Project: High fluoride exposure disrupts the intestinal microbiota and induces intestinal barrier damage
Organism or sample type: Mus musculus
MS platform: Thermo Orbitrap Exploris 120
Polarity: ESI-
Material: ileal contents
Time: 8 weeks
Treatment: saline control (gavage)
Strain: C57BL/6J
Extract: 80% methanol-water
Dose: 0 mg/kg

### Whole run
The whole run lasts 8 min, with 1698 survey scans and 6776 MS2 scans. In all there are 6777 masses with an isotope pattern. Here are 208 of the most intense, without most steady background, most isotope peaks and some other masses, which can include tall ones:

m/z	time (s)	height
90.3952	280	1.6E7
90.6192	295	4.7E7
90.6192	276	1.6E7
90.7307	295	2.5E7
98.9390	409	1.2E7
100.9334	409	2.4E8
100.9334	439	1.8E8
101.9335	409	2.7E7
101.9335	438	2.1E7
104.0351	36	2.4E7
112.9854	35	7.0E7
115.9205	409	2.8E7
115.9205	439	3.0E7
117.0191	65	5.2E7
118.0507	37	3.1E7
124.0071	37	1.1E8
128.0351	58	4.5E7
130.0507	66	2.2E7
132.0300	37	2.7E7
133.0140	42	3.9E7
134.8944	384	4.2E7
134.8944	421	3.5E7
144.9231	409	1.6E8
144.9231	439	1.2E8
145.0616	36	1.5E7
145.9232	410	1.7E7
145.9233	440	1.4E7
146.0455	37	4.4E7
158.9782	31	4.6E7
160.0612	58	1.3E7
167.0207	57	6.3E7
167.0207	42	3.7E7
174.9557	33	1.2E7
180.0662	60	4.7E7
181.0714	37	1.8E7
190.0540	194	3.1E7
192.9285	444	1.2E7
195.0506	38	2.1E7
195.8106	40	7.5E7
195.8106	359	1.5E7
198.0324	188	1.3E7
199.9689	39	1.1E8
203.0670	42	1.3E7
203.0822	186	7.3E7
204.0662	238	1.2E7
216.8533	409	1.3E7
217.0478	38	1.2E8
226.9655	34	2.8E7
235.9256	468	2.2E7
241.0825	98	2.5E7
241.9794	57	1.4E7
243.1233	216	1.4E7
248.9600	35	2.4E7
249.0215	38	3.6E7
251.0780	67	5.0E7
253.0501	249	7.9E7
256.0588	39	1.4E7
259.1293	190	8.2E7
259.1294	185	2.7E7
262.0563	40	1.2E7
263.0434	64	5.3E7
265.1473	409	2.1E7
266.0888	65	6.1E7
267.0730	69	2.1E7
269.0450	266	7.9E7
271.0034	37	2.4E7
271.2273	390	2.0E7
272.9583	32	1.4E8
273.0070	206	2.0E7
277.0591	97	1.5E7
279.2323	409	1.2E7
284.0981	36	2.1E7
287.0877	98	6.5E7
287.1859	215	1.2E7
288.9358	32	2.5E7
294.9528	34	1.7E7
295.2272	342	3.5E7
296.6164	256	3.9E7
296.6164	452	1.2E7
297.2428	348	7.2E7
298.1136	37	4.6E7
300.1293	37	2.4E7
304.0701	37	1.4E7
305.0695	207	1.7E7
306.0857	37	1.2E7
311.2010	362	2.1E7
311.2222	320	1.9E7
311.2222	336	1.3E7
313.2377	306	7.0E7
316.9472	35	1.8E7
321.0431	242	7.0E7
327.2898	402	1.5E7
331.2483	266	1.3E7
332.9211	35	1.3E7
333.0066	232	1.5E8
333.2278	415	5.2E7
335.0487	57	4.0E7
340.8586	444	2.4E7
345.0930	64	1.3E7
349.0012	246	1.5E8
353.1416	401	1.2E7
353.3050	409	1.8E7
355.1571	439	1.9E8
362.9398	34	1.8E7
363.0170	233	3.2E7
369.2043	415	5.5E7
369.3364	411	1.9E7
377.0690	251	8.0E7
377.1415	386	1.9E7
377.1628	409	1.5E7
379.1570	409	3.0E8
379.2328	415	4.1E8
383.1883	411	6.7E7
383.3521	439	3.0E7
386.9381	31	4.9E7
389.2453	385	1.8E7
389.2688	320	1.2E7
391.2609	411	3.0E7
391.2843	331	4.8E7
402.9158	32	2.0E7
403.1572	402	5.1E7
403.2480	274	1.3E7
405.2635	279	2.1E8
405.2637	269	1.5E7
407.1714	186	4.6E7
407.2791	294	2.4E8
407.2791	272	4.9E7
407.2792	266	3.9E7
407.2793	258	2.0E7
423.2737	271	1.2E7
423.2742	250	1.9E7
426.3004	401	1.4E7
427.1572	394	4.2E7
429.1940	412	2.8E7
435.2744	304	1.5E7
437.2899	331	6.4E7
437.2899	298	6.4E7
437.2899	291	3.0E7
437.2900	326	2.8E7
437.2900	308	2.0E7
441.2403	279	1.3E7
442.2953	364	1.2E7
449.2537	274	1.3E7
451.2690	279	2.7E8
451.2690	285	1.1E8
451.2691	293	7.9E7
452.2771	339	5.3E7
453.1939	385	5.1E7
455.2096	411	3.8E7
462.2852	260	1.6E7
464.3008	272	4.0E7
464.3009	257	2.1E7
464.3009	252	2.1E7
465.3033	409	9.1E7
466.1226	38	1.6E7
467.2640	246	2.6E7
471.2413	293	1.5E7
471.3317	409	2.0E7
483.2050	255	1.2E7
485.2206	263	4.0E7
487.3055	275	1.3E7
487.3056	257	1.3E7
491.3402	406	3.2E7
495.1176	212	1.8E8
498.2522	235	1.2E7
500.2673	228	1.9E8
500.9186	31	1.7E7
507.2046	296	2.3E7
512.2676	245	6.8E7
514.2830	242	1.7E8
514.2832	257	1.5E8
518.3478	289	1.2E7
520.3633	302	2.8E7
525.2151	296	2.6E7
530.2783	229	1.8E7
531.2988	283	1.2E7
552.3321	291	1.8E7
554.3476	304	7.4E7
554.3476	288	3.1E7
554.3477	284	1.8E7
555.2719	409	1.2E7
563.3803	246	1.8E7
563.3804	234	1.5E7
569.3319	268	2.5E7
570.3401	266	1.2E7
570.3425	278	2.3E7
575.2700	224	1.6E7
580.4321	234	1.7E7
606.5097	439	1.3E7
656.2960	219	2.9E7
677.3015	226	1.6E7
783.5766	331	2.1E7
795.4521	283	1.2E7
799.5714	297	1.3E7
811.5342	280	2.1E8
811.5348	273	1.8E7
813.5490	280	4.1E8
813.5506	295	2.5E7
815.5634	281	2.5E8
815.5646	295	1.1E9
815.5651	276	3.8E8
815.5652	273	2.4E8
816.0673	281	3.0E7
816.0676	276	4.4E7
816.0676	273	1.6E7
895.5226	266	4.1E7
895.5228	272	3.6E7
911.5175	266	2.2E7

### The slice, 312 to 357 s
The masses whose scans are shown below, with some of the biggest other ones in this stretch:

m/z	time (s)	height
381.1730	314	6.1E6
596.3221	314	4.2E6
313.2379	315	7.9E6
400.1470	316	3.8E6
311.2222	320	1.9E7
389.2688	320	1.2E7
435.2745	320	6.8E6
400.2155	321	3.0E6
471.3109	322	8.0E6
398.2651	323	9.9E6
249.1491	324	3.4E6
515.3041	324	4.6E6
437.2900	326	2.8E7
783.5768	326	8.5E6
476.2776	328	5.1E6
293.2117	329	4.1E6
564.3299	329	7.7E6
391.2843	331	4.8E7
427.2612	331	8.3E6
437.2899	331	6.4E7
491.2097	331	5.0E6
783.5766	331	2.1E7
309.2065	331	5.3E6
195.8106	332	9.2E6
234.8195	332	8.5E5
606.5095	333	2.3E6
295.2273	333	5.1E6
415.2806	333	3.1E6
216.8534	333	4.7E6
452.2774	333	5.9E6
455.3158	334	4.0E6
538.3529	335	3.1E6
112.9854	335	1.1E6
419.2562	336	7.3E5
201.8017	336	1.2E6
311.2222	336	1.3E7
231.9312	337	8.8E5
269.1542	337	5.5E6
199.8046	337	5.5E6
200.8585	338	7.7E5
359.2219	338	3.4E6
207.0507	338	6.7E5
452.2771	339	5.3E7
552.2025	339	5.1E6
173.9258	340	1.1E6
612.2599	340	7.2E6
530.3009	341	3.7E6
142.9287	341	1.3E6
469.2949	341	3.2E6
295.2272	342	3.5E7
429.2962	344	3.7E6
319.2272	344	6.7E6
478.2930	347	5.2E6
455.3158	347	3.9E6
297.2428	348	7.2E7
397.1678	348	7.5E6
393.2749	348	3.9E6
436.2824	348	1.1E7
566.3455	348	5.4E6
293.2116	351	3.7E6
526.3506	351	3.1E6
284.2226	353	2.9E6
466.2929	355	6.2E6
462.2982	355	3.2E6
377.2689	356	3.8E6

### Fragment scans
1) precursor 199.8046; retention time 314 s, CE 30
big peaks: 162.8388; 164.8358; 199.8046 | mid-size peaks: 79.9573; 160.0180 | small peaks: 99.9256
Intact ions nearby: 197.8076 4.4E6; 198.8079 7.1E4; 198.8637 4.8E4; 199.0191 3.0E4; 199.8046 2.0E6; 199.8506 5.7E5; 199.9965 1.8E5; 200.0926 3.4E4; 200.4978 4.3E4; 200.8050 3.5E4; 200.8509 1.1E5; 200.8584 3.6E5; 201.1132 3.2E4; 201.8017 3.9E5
Likely inorganic or metal-containing ion.

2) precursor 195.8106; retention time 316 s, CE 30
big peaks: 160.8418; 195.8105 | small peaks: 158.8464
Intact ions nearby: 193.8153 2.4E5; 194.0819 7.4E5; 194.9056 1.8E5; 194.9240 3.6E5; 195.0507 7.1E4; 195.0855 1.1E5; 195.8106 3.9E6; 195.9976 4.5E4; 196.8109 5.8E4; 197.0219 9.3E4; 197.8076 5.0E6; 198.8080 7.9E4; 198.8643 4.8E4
Likely inorganic or metal-containing ion. A better scan would help confirm this.

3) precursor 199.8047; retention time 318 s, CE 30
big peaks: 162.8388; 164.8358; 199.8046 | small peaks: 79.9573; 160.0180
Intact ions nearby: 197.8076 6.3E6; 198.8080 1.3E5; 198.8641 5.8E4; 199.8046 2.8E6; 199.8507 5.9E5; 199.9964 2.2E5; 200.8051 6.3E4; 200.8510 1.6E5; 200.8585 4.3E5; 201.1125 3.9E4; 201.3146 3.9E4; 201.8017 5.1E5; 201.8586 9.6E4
Likely inorganic or metal-containing ion.

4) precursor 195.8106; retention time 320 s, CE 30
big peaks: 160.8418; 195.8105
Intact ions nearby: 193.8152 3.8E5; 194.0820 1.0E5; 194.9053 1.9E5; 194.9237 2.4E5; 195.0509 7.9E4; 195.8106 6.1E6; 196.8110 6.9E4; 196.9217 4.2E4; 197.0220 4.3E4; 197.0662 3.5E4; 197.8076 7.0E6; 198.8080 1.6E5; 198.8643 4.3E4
Likely inorganic or metal-containing ion. A better scan would help confirm this.

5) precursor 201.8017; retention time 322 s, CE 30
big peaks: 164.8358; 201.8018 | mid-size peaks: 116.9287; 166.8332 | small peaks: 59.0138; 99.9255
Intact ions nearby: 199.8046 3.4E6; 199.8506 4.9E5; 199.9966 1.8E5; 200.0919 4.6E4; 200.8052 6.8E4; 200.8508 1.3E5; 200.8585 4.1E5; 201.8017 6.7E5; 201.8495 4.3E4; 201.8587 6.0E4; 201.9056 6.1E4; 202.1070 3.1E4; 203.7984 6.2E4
Likely inorganic or metal-containing ion.

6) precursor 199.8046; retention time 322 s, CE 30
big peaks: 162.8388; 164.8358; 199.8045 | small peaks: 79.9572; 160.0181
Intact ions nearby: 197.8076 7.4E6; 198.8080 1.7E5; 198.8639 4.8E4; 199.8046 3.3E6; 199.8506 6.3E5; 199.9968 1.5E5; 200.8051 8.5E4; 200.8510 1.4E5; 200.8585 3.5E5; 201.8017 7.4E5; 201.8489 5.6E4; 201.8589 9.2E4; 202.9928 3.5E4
Likely inorganic or metal-containing ion. A better scan would help confirm this.

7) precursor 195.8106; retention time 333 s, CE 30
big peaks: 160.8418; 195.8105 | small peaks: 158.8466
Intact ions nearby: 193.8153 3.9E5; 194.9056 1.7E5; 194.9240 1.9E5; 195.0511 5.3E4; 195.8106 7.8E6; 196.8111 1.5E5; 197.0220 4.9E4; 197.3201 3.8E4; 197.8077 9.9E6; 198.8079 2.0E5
Likely inorganic or metal-containing ion.

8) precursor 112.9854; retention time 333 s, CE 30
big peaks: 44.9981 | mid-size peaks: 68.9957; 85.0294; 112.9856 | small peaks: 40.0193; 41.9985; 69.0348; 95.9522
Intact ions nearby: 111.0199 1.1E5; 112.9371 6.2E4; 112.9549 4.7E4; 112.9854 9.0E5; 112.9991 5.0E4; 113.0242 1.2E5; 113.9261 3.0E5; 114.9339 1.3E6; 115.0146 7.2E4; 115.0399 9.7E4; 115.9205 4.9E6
Ion formula C2F3O2-; adduct and structure open. Some main peaks are unassigned, so the spectrum may be mixed.

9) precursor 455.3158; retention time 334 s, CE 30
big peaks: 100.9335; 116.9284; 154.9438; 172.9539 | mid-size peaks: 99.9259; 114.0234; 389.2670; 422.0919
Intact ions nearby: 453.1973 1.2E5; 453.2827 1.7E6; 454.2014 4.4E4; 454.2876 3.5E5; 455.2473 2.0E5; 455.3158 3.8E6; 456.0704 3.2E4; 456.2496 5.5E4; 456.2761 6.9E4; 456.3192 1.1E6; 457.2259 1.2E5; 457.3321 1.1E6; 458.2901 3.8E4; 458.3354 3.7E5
Ion formula probably C29H43O4-. Some main peaks are unassigned, so the spectrum may be mixed.

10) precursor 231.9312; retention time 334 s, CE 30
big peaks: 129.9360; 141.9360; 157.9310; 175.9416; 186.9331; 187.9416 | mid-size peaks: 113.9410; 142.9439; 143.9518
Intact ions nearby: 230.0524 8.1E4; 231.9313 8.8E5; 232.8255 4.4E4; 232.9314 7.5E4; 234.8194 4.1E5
Likely inorganic or metal-containing ion.

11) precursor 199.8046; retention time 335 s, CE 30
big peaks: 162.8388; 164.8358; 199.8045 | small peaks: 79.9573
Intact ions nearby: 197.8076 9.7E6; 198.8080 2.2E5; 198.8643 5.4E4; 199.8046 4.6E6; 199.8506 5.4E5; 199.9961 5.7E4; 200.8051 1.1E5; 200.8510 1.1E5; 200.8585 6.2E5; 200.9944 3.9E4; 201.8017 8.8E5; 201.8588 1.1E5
Likely inorganic or metal-containing ion. A better scan would help confirm this.

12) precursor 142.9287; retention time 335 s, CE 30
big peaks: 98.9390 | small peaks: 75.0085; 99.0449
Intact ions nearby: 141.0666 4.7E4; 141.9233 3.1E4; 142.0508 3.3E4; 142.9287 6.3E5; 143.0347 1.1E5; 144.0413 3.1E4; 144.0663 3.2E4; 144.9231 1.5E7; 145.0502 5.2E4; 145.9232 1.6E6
Likely inorganic or metal-containing ion.

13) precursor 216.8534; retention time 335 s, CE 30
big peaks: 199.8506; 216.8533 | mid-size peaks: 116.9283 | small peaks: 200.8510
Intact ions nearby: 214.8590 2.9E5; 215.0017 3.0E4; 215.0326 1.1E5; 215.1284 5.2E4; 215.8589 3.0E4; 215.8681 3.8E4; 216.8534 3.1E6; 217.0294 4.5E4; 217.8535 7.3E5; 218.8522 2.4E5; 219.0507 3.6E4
Likely inorganic or metal-containing ion.

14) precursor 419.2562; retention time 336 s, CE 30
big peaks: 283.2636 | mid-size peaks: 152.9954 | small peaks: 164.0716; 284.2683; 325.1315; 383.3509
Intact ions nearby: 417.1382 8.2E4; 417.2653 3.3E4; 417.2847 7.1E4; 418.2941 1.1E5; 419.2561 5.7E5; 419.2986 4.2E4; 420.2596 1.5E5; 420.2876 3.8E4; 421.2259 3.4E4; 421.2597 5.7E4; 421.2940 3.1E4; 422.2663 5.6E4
[M-H]- of C21H41O6P; a weak lead is CPA(18:0/0:0), CCCCCCCCCCCCCCCCCC(=O)OCC1COP(=O)(O)O1 or something close to it. Class: Glycerophospholipids.
Peak formulas, by exact mass:
- 152.9954 = C3H6O5P-
- 283.2636 = C18H35O2-

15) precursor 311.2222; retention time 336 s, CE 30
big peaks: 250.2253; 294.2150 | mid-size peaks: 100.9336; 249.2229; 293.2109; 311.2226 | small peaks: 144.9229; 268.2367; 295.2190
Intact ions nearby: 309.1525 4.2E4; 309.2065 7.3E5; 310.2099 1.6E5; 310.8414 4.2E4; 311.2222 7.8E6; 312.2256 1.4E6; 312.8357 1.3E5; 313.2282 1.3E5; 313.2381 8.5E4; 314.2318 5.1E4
Ion C18H31O4-, likely [M-H]- of C18H32O4; structure open. Some main peaks are unassigned, so the spectrum may be mixed.

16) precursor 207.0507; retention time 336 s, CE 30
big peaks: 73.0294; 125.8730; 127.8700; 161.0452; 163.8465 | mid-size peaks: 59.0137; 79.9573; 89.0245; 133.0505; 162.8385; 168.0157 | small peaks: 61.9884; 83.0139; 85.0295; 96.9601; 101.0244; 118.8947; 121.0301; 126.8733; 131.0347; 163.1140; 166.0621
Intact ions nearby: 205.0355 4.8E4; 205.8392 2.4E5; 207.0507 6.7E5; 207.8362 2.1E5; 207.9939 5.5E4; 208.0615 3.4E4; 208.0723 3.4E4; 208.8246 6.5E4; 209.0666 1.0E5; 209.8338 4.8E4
Ion formula C7H11O7-; adduct and structure open. Some main peaks are unassigned, so the spectrum may be mixed.

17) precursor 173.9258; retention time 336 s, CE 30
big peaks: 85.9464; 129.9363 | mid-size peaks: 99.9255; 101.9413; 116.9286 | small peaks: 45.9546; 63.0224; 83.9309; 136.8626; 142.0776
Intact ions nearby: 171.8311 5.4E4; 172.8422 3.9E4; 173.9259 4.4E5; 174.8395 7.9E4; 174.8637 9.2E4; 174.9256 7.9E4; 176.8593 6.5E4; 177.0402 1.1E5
Likely inorganic or metal-containing ion.

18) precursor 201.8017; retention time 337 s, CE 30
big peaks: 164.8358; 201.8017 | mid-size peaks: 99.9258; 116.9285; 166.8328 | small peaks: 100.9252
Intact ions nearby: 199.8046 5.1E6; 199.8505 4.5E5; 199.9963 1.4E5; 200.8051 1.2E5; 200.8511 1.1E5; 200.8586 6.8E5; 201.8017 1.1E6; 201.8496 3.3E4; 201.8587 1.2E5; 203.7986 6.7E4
Likely inorganic or metal-containing ion.

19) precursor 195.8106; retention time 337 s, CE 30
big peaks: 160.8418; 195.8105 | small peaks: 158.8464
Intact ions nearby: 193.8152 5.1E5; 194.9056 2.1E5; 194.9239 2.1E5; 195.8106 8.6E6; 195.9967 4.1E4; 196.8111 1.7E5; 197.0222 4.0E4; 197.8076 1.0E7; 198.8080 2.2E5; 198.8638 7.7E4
Likely inorganic or metal-containing ion. A better scan would help confirm this.

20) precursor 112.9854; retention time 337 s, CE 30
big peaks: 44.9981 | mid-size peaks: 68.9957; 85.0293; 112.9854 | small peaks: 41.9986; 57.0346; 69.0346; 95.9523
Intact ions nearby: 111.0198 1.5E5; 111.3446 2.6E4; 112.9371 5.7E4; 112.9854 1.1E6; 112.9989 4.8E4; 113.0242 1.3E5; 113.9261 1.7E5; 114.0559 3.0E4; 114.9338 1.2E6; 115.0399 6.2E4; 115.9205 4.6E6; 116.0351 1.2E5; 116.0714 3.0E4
Ion formula C2F3O2-; adduct and structure open. Some main peaks are unassigned, so the spectrum may be mixed.

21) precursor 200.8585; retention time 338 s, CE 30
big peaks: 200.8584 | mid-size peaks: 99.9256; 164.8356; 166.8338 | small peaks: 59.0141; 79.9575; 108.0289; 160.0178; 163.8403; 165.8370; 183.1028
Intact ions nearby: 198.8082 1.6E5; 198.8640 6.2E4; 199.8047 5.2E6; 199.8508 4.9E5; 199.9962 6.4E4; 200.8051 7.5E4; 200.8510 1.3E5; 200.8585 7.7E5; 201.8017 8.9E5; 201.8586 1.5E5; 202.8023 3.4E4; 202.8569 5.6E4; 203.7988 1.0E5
Likely inorganic or metal-containing ion.

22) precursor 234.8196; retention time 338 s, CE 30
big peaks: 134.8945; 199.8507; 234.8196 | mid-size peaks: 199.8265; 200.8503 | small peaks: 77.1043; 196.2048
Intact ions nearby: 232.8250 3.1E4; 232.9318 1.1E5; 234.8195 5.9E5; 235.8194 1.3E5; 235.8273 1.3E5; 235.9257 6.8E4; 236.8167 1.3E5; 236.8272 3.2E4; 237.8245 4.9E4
Likely inorganic or metal-containing ion.

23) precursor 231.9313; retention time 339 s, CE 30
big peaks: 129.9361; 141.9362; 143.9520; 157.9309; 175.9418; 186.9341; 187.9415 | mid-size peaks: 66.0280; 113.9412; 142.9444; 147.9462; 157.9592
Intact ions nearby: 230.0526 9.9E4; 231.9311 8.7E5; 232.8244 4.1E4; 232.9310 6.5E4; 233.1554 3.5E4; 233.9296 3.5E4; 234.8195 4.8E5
Likely inorganic or metal-containing ion.

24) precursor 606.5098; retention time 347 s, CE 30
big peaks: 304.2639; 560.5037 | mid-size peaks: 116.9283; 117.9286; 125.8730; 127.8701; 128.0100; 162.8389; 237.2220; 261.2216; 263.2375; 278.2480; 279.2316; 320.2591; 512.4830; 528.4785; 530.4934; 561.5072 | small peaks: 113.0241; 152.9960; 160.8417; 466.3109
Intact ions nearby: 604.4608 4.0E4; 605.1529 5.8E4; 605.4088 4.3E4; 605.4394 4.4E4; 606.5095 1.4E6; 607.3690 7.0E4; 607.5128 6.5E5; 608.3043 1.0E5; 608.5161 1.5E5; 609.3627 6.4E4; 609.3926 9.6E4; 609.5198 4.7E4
Ion formula C37H68NO5-; adduct and structure open. Class: Sphingolipids.
Peak formulas, by exact mass:
- 237.2220 = C16H29O-
- 261.2216 = C18H29O-
- 263.2375 = C18H31O-
- 278.2480 = C18H32NO-
- 279.2316 = C18H31O2-
- 304.2639 = C20H34NO-
- 320.2591 = C20H34NO2-
- 512.4830 = C35H62NO- (loss of C2H6O4)
- 528.4785 = C35H62NO2- (loss of C2H6O3)
- 530.4934 = C35H64NO2- (loss of C2H4O3)
- 560.5037 = C36H66NO3- (loss of CH2O2)

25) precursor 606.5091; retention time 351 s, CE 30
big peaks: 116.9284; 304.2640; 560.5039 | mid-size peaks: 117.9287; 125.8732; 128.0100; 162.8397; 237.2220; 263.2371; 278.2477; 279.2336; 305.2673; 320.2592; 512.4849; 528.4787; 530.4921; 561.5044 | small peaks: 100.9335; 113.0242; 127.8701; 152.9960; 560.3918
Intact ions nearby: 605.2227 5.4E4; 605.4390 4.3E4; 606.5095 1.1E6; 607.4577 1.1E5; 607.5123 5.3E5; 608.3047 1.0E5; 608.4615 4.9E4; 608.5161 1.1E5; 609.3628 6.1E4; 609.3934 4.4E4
Ion formula C37H68NO5-; adduct and structure open. Class: Sphingolipids.
Peak formulas, by exact mass:
- 113.0242 = C5H5O3-
- 237.2220 = C16H29O-
- 263.2371 = C18H31O-
- 278.2477 = C18H32NO-
- 304.2640 = C20H34NO-
- 320.2592 = C20H34NO2-
- 528.4787 = C35H62NO2- (loss of C2H6O3)
- 530.4921 = C35H64NO2- (loss of C2H4O3)
- 560.5039 = C36H66NO3- (loss of CH2O2)

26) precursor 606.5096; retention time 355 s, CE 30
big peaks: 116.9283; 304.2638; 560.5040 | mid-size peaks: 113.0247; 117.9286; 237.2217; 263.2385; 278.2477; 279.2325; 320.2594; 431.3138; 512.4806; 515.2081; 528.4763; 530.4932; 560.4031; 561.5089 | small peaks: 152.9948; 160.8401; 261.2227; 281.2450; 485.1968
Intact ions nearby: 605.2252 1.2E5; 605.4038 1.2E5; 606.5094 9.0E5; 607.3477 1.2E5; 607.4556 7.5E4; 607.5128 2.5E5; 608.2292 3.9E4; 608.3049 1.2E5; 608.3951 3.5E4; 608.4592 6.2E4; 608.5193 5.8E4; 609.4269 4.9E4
Ion formula C37H68NO5-; adduct and structure open. Class: Sphingolipids.
Peak formulas, by exact mass:
- 113.0247 = C5H5O3-
- 237.2217 = C16H29O-
- 261.2227 = C18H29O-
- 263.2385 = C18H31O-
- 278.2477 = C18H32NO-
- 279.2325 = C18H31O2-
- 304.2638 = C20H34NO-
- 320.2594 = C20H34NO2-
- 528.4763 = C35H62NO2- (loss of C2H6O3)
- 530.4932 = C35H64NO2- (loss of C2H4O3)
- 560.5040 = C36H66NO3- (loss of CH2O2)

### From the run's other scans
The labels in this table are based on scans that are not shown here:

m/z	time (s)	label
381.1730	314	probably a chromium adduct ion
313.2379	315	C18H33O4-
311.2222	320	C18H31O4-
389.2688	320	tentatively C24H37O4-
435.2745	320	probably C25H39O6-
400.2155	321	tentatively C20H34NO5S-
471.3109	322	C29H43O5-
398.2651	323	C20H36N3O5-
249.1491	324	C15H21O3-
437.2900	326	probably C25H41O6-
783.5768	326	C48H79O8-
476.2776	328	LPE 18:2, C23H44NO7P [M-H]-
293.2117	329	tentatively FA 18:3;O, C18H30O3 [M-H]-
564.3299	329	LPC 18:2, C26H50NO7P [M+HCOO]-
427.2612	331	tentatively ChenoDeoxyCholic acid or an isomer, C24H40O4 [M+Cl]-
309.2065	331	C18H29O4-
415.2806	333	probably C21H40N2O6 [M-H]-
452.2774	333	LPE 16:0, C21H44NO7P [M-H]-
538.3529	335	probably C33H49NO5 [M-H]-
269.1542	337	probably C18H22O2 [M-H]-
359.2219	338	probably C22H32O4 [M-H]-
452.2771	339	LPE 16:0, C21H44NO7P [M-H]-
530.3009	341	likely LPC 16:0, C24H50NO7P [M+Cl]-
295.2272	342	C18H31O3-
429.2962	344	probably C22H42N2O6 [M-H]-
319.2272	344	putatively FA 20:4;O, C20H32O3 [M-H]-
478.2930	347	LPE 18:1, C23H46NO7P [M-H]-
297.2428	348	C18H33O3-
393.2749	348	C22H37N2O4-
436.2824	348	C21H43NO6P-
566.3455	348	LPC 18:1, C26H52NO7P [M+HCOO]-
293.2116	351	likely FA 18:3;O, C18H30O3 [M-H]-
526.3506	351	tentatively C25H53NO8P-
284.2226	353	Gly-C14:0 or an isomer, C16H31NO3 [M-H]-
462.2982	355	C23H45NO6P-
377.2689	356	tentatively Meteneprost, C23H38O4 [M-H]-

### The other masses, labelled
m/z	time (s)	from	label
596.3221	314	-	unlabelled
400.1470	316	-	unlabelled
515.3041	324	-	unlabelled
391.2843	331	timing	probably [M-H]- of the molecule that gives 427.2612 (tentatively ChenoDeoxyCholic acid or an isomer)
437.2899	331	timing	probably [M+HCOO]- of the molecule that gives 427.2612 (tentatively ChenoDeoxyCholic acid or an isomer)
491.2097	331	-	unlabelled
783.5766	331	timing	probably [2M-H]- of the molecule that gives 427.2612 (tentatively ChenoDeoxyCholic acid or an isomer)
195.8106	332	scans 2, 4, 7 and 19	probably an inorganic or metal-containing ion
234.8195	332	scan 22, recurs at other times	probably an inorganic or metal-containing ion (perhaps background, or a peak's tail)
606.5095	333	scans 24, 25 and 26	C37H68NO5-
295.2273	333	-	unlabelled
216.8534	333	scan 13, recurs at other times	probably an inorganic or metal-containing ion (perhaps background, or a peak's tail)
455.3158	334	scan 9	tentatively C29H43O4- (the spectrum may be mixed)
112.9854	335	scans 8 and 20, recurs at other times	probably C2F3O2- (the spectrum may be mixed) (perhaps background, or a peak's tail)
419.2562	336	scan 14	tentatively CPA(18:0/0:0) or an isomer, C21H41O6P [M-H]-
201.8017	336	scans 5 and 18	probably an inorganic or metal-containing ion
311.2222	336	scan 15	probably C18H32O4 [M-H]- (the spectrum may be mixed)
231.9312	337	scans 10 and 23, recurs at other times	probably an inorganic or metal-containing ion (perhaps background, or a peak's tail)
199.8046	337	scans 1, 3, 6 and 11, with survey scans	probably an isotope peak of 197.8076
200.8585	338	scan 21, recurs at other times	probably an inorganic or metal-containing ion (perhaps background, or a peak's tail)
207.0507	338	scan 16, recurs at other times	probably C7H11O7- (the spectrum may be mixed) (perhaps background, or a peak's tail)
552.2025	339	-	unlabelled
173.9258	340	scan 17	probably an inorganic or metal-containing ion
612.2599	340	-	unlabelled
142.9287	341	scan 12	probably an inorganic or metal-containing ion
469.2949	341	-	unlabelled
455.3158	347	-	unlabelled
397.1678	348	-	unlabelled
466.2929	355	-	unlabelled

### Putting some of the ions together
- At 331 s, 4 masses probably come from one molecule, tentatively ChenoDeoxyCholic acid or an isomer (C24H40O4): 427.2612 [M+Cl]-, 391.2843 [M-H]-, 437.2899 [M+HCOO]- and 783.5766 [2M-H]-.